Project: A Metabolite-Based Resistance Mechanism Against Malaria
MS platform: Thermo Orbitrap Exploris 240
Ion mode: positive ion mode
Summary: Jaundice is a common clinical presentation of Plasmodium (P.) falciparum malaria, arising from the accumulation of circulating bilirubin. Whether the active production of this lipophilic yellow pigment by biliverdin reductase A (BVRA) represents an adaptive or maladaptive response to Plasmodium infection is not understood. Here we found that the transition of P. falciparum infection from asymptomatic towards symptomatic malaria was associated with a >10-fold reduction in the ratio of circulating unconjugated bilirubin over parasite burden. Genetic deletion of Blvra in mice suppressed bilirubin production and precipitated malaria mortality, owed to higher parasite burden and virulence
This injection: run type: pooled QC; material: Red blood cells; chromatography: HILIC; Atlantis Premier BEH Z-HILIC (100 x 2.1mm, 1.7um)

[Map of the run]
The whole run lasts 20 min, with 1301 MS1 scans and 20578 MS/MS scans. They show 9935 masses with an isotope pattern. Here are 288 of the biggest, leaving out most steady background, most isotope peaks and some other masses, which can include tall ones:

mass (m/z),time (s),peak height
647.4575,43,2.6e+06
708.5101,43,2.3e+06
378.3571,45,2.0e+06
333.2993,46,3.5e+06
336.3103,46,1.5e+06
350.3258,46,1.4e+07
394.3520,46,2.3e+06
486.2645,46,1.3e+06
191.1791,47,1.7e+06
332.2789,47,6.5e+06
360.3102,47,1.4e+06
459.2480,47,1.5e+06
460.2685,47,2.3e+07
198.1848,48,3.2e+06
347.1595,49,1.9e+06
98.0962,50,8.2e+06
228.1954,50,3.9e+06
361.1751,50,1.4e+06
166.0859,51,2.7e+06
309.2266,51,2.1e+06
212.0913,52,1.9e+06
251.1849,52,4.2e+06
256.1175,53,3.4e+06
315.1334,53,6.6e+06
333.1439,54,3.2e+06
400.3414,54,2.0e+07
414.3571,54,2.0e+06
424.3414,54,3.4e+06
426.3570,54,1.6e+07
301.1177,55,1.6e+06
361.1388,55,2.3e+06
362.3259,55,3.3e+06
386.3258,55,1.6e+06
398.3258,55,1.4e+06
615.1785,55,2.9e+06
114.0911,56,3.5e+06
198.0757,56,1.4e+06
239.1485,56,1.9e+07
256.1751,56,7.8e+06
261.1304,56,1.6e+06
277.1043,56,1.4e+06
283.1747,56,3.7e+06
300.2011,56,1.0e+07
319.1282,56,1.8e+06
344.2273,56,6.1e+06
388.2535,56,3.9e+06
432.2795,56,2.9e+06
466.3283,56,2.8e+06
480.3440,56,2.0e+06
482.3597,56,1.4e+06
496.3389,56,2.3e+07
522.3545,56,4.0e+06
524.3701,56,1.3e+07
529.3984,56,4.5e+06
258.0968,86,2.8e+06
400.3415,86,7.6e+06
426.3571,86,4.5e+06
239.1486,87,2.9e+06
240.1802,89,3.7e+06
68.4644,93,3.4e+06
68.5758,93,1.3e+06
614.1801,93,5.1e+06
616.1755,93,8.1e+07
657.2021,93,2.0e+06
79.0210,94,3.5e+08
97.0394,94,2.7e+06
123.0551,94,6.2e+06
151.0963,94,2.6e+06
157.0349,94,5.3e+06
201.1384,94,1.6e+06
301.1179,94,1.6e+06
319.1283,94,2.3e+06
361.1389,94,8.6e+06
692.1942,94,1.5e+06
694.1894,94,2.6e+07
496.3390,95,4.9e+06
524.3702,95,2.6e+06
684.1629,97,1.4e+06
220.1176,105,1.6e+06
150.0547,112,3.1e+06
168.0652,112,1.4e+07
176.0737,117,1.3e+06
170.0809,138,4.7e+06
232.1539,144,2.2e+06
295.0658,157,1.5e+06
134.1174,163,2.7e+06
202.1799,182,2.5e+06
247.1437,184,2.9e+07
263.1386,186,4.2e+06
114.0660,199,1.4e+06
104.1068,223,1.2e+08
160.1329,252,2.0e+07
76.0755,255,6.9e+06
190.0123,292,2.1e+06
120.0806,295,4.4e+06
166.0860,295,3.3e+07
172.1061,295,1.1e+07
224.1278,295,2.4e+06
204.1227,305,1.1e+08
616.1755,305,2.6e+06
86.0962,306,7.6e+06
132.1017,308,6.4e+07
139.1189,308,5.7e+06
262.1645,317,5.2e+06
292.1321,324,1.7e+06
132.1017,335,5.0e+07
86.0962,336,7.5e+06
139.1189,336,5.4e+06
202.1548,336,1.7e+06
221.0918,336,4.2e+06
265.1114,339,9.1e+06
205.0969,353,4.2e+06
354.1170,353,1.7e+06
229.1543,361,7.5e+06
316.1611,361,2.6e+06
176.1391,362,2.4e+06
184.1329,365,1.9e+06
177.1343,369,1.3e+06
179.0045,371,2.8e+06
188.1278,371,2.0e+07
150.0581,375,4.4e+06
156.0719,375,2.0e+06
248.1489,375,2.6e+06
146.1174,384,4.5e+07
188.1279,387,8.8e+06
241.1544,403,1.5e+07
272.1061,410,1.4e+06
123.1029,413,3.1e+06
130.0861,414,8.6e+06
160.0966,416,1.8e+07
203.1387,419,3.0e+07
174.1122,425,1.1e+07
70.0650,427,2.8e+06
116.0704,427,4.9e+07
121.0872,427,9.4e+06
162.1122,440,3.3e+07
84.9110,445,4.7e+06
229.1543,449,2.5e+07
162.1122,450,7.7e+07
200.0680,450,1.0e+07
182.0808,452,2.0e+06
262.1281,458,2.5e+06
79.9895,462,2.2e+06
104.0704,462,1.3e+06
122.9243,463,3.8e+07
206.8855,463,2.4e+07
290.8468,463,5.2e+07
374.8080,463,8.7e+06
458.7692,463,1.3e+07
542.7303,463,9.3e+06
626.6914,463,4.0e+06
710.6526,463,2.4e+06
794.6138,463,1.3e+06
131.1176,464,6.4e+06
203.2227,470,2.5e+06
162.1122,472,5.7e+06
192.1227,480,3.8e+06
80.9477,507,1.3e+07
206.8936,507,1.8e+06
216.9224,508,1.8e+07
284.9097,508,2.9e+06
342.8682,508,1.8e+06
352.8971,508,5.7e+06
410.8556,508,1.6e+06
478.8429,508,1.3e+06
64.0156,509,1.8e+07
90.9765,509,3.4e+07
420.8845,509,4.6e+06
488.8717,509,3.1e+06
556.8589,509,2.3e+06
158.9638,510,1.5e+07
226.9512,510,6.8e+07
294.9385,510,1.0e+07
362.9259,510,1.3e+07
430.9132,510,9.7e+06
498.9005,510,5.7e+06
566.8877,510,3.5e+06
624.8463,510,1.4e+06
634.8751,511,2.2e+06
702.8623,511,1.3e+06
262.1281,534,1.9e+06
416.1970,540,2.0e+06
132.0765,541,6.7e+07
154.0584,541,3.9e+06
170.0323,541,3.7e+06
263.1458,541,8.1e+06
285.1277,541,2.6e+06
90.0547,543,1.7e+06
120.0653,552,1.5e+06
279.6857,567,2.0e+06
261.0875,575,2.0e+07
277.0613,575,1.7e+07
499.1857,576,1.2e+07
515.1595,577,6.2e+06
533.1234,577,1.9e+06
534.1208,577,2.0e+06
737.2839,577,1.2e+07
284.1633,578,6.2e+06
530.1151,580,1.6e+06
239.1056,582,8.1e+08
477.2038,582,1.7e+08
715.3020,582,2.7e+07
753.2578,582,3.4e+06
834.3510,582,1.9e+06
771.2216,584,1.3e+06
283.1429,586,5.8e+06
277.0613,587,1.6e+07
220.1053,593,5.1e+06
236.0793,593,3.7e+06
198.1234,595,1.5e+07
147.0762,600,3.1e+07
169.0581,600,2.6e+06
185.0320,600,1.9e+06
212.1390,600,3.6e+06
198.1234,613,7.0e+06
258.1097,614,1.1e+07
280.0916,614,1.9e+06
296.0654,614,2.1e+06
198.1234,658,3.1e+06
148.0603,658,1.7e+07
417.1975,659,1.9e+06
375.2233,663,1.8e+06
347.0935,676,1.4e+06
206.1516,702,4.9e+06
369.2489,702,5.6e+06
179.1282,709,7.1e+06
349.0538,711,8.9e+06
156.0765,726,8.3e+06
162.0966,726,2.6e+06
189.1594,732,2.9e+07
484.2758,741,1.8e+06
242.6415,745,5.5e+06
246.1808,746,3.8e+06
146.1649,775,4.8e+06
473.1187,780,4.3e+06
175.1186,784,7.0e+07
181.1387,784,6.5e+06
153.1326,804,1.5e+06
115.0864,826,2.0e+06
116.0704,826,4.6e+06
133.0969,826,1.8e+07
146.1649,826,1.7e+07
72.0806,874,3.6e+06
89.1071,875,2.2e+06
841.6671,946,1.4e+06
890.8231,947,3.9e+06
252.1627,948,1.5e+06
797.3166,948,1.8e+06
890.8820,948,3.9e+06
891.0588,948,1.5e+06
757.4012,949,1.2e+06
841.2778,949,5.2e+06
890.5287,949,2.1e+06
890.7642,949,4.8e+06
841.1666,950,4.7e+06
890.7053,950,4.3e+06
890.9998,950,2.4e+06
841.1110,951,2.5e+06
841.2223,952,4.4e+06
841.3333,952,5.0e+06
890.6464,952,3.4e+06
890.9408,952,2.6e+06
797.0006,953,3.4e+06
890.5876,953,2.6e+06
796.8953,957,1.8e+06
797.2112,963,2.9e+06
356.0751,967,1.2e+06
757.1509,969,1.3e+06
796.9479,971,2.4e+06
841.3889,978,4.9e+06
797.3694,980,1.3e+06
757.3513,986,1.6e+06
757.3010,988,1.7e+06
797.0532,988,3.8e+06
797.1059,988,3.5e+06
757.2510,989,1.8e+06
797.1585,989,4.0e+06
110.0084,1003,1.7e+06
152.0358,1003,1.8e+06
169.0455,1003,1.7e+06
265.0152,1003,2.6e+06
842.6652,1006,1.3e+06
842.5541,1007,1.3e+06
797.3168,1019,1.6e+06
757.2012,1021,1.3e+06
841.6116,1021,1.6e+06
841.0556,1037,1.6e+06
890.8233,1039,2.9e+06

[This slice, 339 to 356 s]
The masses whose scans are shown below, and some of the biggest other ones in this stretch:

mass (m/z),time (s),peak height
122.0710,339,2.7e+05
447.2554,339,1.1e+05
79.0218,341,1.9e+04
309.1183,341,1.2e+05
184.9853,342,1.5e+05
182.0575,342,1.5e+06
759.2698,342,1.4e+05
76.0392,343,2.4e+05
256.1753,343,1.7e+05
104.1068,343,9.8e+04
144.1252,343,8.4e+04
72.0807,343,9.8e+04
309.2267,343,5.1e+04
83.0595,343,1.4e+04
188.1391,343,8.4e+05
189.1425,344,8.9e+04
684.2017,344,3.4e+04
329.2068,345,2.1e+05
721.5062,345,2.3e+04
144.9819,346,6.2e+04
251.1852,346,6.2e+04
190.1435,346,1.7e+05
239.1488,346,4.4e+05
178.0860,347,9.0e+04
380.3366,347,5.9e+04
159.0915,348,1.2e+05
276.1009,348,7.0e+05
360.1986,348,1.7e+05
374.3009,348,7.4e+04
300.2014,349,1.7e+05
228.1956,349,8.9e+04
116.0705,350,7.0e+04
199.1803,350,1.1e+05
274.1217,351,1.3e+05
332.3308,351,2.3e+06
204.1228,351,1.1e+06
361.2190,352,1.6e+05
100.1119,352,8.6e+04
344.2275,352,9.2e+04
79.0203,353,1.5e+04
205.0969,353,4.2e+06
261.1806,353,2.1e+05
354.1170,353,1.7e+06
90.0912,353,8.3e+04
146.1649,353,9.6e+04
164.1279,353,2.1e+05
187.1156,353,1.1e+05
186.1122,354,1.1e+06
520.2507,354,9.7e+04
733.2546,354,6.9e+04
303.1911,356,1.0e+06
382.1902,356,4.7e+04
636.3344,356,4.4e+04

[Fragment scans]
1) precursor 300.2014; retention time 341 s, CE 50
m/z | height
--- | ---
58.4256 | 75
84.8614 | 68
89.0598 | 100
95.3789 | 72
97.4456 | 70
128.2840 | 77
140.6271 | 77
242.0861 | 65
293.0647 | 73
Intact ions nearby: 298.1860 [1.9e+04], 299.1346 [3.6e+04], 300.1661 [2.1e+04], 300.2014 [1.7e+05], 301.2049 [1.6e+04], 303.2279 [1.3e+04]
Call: Best ion formula, uncertain: C12H30NO7+. Another ion of the same compound would help confirm this. Some main peaks are unassigned, so the spectrum may be mixed.

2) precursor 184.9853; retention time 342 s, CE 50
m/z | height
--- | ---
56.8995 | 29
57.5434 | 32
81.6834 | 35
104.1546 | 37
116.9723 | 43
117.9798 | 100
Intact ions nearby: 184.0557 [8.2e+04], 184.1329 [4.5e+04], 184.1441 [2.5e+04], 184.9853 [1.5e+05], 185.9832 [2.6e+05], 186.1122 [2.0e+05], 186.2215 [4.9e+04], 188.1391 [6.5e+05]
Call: Likely inorganic or metal-containing ion. This scan alone may not settle the call.

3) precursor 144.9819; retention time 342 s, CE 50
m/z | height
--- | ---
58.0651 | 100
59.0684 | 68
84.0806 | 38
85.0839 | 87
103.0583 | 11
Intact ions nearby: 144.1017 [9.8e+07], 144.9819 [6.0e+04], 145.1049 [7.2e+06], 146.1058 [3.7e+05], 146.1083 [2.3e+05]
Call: Likely inorganic or metal-containing ion. This scan alone may not settle the call. The spectrum may be mixed.

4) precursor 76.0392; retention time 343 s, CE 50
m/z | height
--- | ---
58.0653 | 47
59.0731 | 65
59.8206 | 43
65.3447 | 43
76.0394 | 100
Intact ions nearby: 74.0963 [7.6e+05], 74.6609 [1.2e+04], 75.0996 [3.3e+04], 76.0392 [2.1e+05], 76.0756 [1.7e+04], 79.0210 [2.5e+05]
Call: Composition C2H6NO2+; not identified further. Some main peaks are unassigned, so the spectrum may be mixed.

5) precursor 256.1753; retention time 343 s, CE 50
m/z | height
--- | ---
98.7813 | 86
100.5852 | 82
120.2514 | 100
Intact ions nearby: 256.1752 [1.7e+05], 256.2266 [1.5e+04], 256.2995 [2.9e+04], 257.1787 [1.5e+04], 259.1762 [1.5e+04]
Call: Composition C10H26NO6+; not identified further. Another ion of the same compound would help confirm this. Some main peaks are unassigned, so the spectrum may be mixed.

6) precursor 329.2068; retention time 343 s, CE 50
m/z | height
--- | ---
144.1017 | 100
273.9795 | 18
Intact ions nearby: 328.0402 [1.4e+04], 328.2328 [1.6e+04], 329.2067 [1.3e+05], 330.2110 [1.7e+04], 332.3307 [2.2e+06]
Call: Best ion formula, uncertain: C16H29N2O5+. This scan alone may not settle the call.
Fragment ions:
144.1017 C7H14NO2+

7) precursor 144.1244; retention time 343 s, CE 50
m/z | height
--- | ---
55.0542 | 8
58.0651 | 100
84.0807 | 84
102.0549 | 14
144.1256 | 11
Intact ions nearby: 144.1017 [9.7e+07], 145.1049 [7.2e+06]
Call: Best ion formula, uncertain: C5H14N5+. The spectrum may be mixed.
Fragment ions:
58.0651 C3H8N+
144.1256 C5H14N5+ (precursor)

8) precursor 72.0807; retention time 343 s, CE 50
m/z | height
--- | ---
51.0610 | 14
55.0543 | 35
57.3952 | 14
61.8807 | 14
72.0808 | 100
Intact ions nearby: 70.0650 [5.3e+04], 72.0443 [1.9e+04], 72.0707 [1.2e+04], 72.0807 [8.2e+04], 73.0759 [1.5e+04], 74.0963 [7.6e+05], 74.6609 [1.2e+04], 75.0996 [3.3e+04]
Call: Composition C4H10N+; not identified further. This scan alone may not settle the call.

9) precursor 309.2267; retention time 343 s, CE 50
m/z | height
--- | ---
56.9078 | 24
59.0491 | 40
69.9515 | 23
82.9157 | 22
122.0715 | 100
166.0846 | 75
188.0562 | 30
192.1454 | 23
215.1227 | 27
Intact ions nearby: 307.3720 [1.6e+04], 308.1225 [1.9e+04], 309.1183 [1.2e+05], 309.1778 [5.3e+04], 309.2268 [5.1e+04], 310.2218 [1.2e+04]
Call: Best ion formula, uncertain: C15H33O6+. This scan alone may not settle the call. The spectrum may be mixed.

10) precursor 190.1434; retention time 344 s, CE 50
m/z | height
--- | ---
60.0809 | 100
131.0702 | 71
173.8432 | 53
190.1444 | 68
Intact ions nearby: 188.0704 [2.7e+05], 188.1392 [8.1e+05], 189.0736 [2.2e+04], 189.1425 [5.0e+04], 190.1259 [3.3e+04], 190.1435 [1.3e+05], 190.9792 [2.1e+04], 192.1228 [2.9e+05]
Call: Likely formula C9H19NO3 ([M+H]+, ion C9H20NO3+).
Fragment ions:
60.0809 C3H10N+
131.0702 C6H11O3+
190.1444 C9H20NO3+ (precursor)

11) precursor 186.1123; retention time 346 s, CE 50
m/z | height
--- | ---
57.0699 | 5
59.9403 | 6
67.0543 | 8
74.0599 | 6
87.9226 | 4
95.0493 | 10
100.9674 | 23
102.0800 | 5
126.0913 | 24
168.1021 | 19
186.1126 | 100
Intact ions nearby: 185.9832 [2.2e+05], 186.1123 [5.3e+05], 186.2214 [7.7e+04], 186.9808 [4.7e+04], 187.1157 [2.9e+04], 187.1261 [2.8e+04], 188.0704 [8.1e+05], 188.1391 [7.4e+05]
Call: Likely formula C9H15NO3 ([M+H]+, ion C9H16NO3+).
Fragment ions:
57.0699 C4H9+
67.0543 C5H7+
74.0599 C3H8NO+
95.0493 C6H7O+
126.0913 C7H12NO+
168.1021 C9H14NO2+
186.1126 C9H16NO3+ (precursor)
Possible structures for C9H15NO3 [M+H]+ (probability):
Ecgonine, CN1C2CCC1C(C(=O)O)C(O)C2 (0.31)
other (0.69)

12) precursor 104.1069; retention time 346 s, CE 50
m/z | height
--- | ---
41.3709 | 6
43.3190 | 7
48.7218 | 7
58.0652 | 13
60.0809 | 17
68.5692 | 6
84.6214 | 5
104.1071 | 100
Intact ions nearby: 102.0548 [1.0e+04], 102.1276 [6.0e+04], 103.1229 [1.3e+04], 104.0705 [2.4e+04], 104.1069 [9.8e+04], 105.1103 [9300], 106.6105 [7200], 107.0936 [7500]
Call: [M]+ of C5H14NO, probably Choline, C[N+](C)(C)CCO.

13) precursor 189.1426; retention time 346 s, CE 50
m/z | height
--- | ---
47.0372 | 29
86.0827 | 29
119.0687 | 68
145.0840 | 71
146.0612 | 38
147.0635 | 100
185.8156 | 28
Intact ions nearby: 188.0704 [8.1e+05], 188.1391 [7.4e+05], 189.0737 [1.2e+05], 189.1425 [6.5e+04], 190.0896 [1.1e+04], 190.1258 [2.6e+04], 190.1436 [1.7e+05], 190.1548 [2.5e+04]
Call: Likely siloxane background ion. This scan alone may not settle the call. The spectrum may be mixed.

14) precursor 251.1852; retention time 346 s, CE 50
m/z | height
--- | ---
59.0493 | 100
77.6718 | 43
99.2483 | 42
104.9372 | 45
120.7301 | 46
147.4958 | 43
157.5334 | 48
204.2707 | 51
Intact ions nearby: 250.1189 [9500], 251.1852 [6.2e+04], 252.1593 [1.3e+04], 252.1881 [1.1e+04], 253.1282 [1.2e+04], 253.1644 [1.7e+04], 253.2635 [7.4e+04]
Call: Best ion formula, uncertain: C12H27O5+. This scan alone may not settle the call. Some main peaks are unassigned, so the spectrum may be mixed.

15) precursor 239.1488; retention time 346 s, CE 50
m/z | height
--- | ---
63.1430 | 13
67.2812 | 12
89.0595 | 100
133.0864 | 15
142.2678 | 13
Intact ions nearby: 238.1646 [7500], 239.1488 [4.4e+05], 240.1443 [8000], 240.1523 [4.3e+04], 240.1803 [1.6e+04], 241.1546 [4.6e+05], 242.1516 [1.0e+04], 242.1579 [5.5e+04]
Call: Composition C10H23O6+; not identified further. This scan alone may not settle the call.
Fragment ions:
89.0595 C4H9O2+
133.0864 C6H13O3+
Possible structures for C10H22O6 [M+H]+ (probability):
pentaethylene glycol, OCCOCCOCCOCCOCCO (0.28)
other (0.72)

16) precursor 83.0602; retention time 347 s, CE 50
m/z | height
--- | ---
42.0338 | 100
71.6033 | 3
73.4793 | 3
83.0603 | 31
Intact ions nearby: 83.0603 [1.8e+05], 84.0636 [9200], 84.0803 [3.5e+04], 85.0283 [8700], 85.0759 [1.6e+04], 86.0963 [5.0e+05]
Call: Composition C4H7N2+; not identified further. This scan alone may not settle the call.
Fragment ions:
42.0338 C2H4N+
83.0603 C4H7N2+ (precursor)

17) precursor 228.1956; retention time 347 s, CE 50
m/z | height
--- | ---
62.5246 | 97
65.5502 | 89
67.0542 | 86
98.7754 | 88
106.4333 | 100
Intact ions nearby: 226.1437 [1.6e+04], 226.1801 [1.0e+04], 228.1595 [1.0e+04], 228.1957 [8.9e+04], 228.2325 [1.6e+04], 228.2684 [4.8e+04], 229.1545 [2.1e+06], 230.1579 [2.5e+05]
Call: Composition C13H26NO2+; not identified further. This scan alone may not settle the call. Some main peaks are unassigned, so the spectrum may be mixed.

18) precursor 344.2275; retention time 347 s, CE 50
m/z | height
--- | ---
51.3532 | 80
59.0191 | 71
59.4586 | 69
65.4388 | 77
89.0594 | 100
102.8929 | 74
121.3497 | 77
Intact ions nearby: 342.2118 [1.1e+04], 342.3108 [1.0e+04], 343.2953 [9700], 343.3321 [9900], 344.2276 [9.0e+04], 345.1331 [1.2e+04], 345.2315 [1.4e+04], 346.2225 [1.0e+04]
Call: [M+NH4]+ of C14H30O8; best candidate, uncertain: heptaethylene glycol, OCCOCCOCCOCCOCCOCCOCCO. Some main peaks are unassigned, so the spectrum may be mixed.

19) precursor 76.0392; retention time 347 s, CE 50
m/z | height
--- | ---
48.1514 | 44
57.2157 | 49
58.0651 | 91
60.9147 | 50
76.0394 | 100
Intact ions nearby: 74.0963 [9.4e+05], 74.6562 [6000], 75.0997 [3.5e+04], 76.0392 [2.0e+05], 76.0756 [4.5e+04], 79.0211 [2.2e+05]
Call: Composition C2H6NO2+; not identified further. This scan alone may not settle the call. Some main peaks are unassigned, so the spectrum may be mixed.

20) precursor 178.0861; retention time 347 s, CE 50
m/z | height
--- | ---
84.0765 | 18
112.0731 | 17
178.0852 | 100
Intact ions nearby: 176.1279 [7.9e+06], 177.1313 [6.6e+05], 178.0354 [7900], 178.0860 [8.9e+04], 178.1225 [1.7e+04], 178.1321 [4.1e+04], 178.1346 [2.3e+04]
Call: Best ion formula, uncertain: C10H12NO2+. This scan alone may not settle the call.

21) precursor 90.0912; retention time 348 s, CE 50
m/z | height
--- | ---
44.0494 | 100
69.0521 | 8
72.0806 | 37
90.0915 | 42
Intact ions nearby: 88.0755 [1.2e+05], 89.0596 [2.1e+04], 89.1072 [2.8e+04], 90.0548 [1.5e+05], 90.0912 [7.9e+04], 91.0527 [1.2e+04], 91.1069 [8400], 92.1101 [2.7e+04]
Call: Likely formula C4H11NO ([M+H]+, ion C4H12NO+).
Fragment ions:
44.0494 C2H6N+
72.0806 C4H10N+
90.0915 C4H12NO+ (precursor)
Possible structures for C4H11NO [M+H]+ (probability):
Dimethylethanolamine, CN(C)CCO (0.41)
2-(ethylamino)ethanol, CCNCCO (0.07)
propan-2-yloxymethanamine, CC(C)OCN (0.03)
other (0.49)

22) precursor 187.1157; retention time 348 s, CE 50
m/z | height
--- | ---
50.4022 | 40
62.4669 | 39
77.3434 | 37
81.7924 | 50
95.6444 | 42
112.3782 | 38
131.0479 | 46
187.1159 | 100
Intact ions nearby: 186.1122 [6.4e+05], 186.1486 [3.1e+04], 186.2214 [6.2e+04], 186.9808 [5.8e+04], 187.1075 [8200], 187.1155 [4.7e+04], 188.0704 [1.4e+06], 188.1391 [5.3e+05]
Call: Best ion formula, uncertain: C9H16NO3+. What was isolated is the M+1 isotope of that ion. The spectrum may be mixed.

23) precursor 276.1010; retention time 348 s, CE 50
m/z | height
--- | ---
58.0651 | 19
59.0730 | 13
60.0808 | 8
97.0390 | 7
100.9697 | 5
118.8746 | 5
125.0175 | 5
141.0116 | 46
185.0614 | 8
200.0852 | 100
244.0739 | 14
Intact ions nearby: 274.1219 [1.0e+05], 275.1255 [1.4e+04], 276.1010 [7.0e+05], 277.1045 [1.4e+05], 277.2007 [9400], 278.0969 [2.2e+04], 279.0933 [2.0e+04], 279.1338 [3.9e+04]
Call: Losses from the precursor: CH4O to 244.0739. Formula candidates: C10H18N3O4S+, score 0.86. The first would be C10H17N3O4S as [M+H]+. Assuming C10H18N3O4S+: fragment formulas: 244.0739 C9H14N3O3S+, 200.0852 C8H14N3OS+, 141.0116 C5H5N2OS+, 125.0175 C5H5N2S+, 100.9697 C3HO2S+, 97.0390 C4H5N2O+, 60.0808 C3H10N+, 58.0651 C3H8N+. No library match.

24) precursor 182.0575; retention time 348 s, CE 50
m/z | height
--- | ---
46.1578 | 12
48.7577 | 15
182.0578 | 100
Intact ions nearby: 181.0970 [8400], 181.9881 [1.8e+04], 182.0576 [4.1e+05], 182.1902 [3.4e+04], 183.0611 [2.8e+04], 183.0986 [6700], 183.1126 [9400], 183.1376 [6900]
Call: Composition C5H13NO4P+; not identified further. This scan alone may not settle the call.

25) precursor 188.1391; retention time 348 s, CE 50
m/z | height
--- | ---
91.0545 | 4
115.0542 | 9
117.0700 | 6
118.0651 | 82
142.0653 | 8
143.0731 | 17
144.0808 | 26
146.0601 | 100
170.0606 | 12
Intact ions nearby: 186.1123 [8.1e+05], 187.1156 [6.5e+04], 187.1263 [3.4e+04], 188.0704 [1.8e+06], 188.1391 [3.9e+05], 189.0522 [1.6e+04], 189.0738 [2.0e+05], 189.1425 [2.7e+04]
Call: Formula: undetermined. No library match. The spectrum may be mixed.

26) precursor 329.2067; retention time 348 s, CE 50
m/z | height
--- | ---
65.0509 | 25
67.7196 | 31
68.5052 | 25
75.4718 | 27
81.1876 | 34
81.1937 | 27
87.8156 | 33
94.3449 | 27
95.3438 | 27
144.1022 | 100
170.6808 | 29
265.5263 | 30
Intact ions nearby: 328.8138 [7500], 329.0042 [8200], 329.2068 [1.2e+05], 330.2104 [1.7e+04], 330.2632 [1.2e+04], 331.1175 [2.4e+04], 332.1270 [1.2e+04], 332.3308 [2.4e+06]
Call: Composition C16H29N2O5+; not identified further. This scan alone may not settle the call. Some main peaks are unassigned, so the spectrum may be mixed.

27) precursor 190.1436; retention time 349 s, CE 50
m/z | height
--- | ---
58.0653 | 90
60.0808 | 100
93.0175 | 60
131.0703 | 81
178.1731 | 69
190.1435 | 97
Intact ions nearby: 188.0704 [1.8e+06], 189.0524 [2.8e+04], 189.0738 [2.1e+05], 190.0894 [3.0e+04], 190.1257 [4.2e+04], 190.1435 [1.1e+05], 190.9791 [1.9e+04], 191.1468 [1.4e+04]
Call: Composition C9H20NO3+; not identified further.
Fragment ions:
58.0653 C3H8N+
60.0808 C3H10N+
131.0703 C6H11O3+
190.1435 C9H20NO3+ (precursor)

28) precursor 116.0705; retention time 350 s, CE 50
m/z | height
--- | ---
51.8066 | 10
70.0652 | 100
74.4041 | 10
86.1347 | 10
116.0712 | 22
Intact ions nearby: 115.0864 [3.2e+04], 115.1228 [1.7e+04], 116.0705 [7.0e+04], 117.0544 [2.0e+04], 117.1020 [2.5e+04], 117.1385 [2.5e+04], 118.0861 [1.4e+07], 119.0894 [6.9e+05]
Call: [M+H]+ of C5H9NO2, probably Proline, O=C(O)C1CCCN1. This scan alone may not settle the call.
Fragment ions:
70.0652 C4H8N+ pyrrolinium (proline/pyrrolidine immonium)
116.0712 C5H10NO2+ (precursor)
Possible structures for C5H9NO2 [M+H]+ (probability):
Proline, O=C(O)C1CCCN1 (0.84)
other (0.16)

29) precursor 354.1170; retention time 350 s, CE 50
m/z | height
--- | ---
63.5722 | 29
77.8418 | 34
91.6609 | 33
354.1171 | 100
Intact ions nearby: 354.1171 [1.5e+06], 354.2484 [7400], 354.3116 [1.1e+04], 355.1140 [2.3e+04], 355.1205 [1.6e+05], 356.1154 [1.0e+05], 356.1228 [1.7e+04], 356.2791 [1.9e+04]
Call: Composition C12H21KN5O5+; not identified further. Another ion of the same compound would help confirm this.

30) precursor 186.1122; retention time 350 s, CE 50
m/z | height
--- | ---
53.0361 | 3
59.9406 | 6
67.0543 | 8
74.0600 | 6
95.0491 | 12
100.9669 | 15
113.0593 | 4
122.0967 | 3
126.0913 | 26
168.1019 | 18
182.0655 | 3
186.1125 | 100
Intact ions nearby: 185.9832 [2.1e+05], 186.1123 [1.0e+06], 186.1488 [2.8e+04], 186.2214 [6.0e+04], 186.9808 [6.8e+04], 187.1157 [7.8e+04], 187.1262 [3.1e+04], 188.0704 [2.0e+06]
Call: Likely formula C9H15NO3 ([M+H]+, ion C9H16NO3+).
Fragment ions:
67.0543 C5H7+
74.0600 C3H8NO+
95.0491 C6H7O+
113.0593 C6H9O2+
122.0967 C8H12N+
126.0913 C7H12NO+
168.1019 C9H14NO2+
186.1125 C9H16NO3+ (precursor)
Possible structures for C9H15NO3 [M+H]+ (probability):
Ecgonine, CN1C2CCC1C(C(=O)O)C(O)C2 (0.31)
other (0.69)

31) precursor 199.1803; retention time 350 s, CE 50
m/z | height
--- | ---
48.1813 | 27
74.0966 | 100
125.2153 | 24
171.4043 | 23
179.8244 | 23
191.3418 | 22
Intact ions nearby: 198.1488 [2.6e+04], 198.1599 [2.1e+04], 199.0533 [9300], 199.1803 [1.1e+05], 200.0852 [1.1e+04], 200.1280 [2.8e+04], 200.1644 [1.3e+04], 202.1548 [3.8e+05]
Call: Composition C11H23N2O+; not identified further. This scan alone may not settle the call. Some main peaks are unassigned, so the spectrum may be mixed.

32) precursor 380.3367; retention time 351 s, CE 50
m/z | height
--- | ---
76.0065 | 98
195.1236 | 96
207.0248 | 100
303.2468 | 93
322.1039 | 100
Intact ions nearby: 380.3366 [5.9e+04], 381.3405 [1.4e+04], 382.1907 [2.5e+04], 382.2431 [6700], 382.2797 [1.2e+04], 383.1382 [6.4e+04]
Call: Best ion formula, uncertain: C20H46NO5+. Some main peaks are unassigned, so the spectrum may be mixed.

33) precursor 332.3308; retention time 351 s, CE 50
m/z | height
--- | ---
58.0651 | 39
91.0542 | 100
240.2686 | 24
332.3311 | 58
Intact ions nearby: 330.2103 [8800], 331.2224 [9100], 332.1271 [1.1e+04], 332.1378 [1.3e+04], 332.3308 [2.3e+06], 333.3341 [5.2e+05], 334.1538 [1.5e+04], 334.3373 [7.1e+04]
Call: Composition C23H42N+; not identified further.
Fragment ions:
58.0651 C3H8N+
91.0542 C7H7+
240.2686 C16H34N+
332.3311 C23H42N+ (precursor)

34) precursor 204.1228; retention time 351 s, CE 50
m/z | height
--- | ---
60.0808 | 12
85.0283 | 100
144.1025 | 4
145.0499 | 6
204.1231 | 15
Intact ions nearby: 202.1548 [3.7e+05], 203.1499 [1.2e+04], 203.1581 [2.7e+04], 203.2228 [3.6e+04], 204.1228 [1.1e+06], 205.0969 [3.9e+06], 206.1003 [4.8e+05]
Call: Level 2: Acetylcarnitine | C9H17NO4 | [M+H]+ | CC(=O)OC(CC(=O)[O-])C[N+](C)(C)C.
Fragment ions:
60.0808 C3H10N+ protonated trimethylamine
85.0283 C4H5O2+ acylcarnitine marker
144.1025 C7H14NO2+
145.0499 C6H9O4+
204.1231 C9H18NO4+ (precursor)

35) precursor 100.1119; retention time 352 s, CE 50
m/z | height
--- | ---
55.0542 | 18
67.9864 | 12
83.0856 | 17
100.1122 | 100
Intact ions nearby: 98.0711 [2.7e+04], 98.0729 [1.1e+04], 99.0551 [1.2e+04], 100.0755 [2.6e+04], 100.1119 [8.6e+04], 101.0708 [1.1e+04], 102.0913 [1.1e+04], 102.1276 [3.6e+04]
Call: Composition C6H14N+; not identified further.
Fragment ions:
55.0542 C4H7+
83.0856 C6H11+
100.1122 C6H14N+ (precursor)

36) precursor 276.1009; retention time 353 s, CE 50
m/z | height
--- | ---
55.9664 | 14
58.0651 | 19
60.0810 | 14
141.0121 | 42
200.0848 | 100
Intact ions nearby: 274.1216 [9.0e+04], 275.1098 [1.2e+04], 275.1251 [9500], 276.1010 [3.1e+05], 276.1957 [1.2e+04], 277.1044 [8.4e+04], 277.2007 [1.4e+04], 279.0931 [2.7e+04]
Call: Ion C10H18N3O4S+; neutral C10H17N3O4S, RDBE 4; structure open.
Fragment ions:
58.0651 C3H8N+
60.0810 C3H10N+
141.0121 C5H5N2OS+
200.0848 C8H14N3OS+

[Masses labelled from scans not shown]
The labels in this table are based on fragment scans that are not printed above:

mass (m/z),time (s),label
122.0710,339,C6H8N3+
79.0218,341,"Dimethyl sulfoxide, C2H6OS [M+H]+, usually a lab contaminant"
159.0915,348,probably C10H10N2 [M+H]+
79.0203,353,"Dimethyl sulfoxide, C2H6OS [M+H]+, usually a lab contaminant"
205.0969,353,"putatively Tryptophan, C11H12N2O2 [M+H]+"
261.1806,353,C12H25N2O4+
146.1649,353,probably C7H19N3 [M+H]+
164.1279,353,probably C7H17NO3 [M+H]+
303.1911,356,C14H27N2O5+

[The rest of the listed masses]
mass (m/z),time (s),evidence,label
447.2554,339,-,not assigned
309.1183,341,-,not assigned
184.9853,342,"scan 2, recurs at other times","probably an inorganic or metal-containing ion (perhaps background, or a peak's tail)"
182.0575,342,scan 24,probably C5H13NO4P+
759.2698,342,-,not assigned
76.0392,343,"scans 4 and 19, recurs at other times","probably C2H6NO2+ (the spectrum may be mixed) (perhaps background, or a peak's tail)"
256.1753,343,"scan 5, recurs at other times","probably C10H26NO6+ (the spectrum may be mixed) (perhaps background, or a peak's tail)"
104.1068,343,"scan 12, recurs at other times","likely Choline, C5H14NO [M]+ (perhaps background, or a peak's tail)"
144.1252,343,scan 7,tentatively C5H14N5+ (the spectrum may be mixed)
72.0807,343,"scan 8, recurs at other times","probably C4H10N+ (perhaps background, or a peak's tail)"
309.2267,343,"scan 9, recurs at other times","tentatively C15H33O6+ (the spectrum may be mixed) (perhaps background, or a peak's tail)"
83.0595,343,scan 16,probably C4H7N2+
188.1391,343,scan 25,not assigned
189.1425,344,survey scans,probably an isotope peak of 188.1391
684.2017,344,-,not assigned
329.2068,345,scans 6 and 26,tentatively C16H29N2O5+
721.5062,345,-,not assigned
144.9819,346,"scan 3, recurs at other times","probably an inorganic or metal-containing ion (perhaps background, or a peak's tail)"
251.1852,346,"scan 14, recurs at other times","tentatively C12H27O5+ (the spectrum may be mixed) (perhaps background, or a peak's tail)"
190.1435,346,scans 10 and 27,probably C9H19NO3 [M+H]+
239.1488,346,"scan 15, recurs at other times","probably C10H23O6+ (perhaps background, or a peak's tail)"
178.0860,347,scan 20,tentatively C10H12NO2+
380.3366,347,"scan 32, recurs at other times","tentatively C20H46NO5+ (the spectrum may be mixed) (perhaps background, or a peak's tail)"
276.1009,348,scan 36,C10H18N3O4S+
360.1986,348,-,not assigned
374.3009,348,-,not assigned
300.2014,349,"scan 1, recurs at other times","tentatively C12H30NO7+ (the spectrum may be mixed) (perhaps background, or a peak's tail)"
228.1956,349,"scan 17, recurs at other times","probably C13H26NO2+ (the spectrum may be mixed) (perhaps background, or a peak's tail)"
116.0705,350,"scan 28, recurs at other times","likely Proline, C5H9NO2 [M+H]+ (perhaps background, or a peak's tail)"
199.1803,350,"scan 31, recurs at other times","probably C11H23N2O+ (the spectrum may be mixed) (perhaps background, or a peak's tail)"
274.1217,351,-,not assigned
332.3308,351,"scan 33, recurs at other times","C23H42N+ (perhaps background, or a peak's tail)"
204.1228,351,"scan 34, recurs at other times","putatively Acetylcarnitine, C9H17NO4 [M+H]+ (perhaps background, or a peak's tail)"
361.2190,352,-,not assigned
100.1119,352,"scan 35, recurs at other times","C6H14N+ (perhaps background, or a peak's tail)"
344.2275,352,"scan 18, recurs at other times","tentatively heptaethylene glycol, C14H30O8 [M+NH4]+ (the spectrum may be mixed), usually a lab contaminant (perhaps background, or a peak's tail)"
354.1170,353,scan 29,probably C12H21KN5O5+
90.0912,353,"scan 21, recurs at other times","probably C4H11NO [M+H]+ (perhaps background, or a peak's tail)"
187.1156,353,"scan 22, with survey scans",probably an isotope peak of 186.1122
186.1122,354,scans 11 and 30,probably C9H15NO3 [M+H]+
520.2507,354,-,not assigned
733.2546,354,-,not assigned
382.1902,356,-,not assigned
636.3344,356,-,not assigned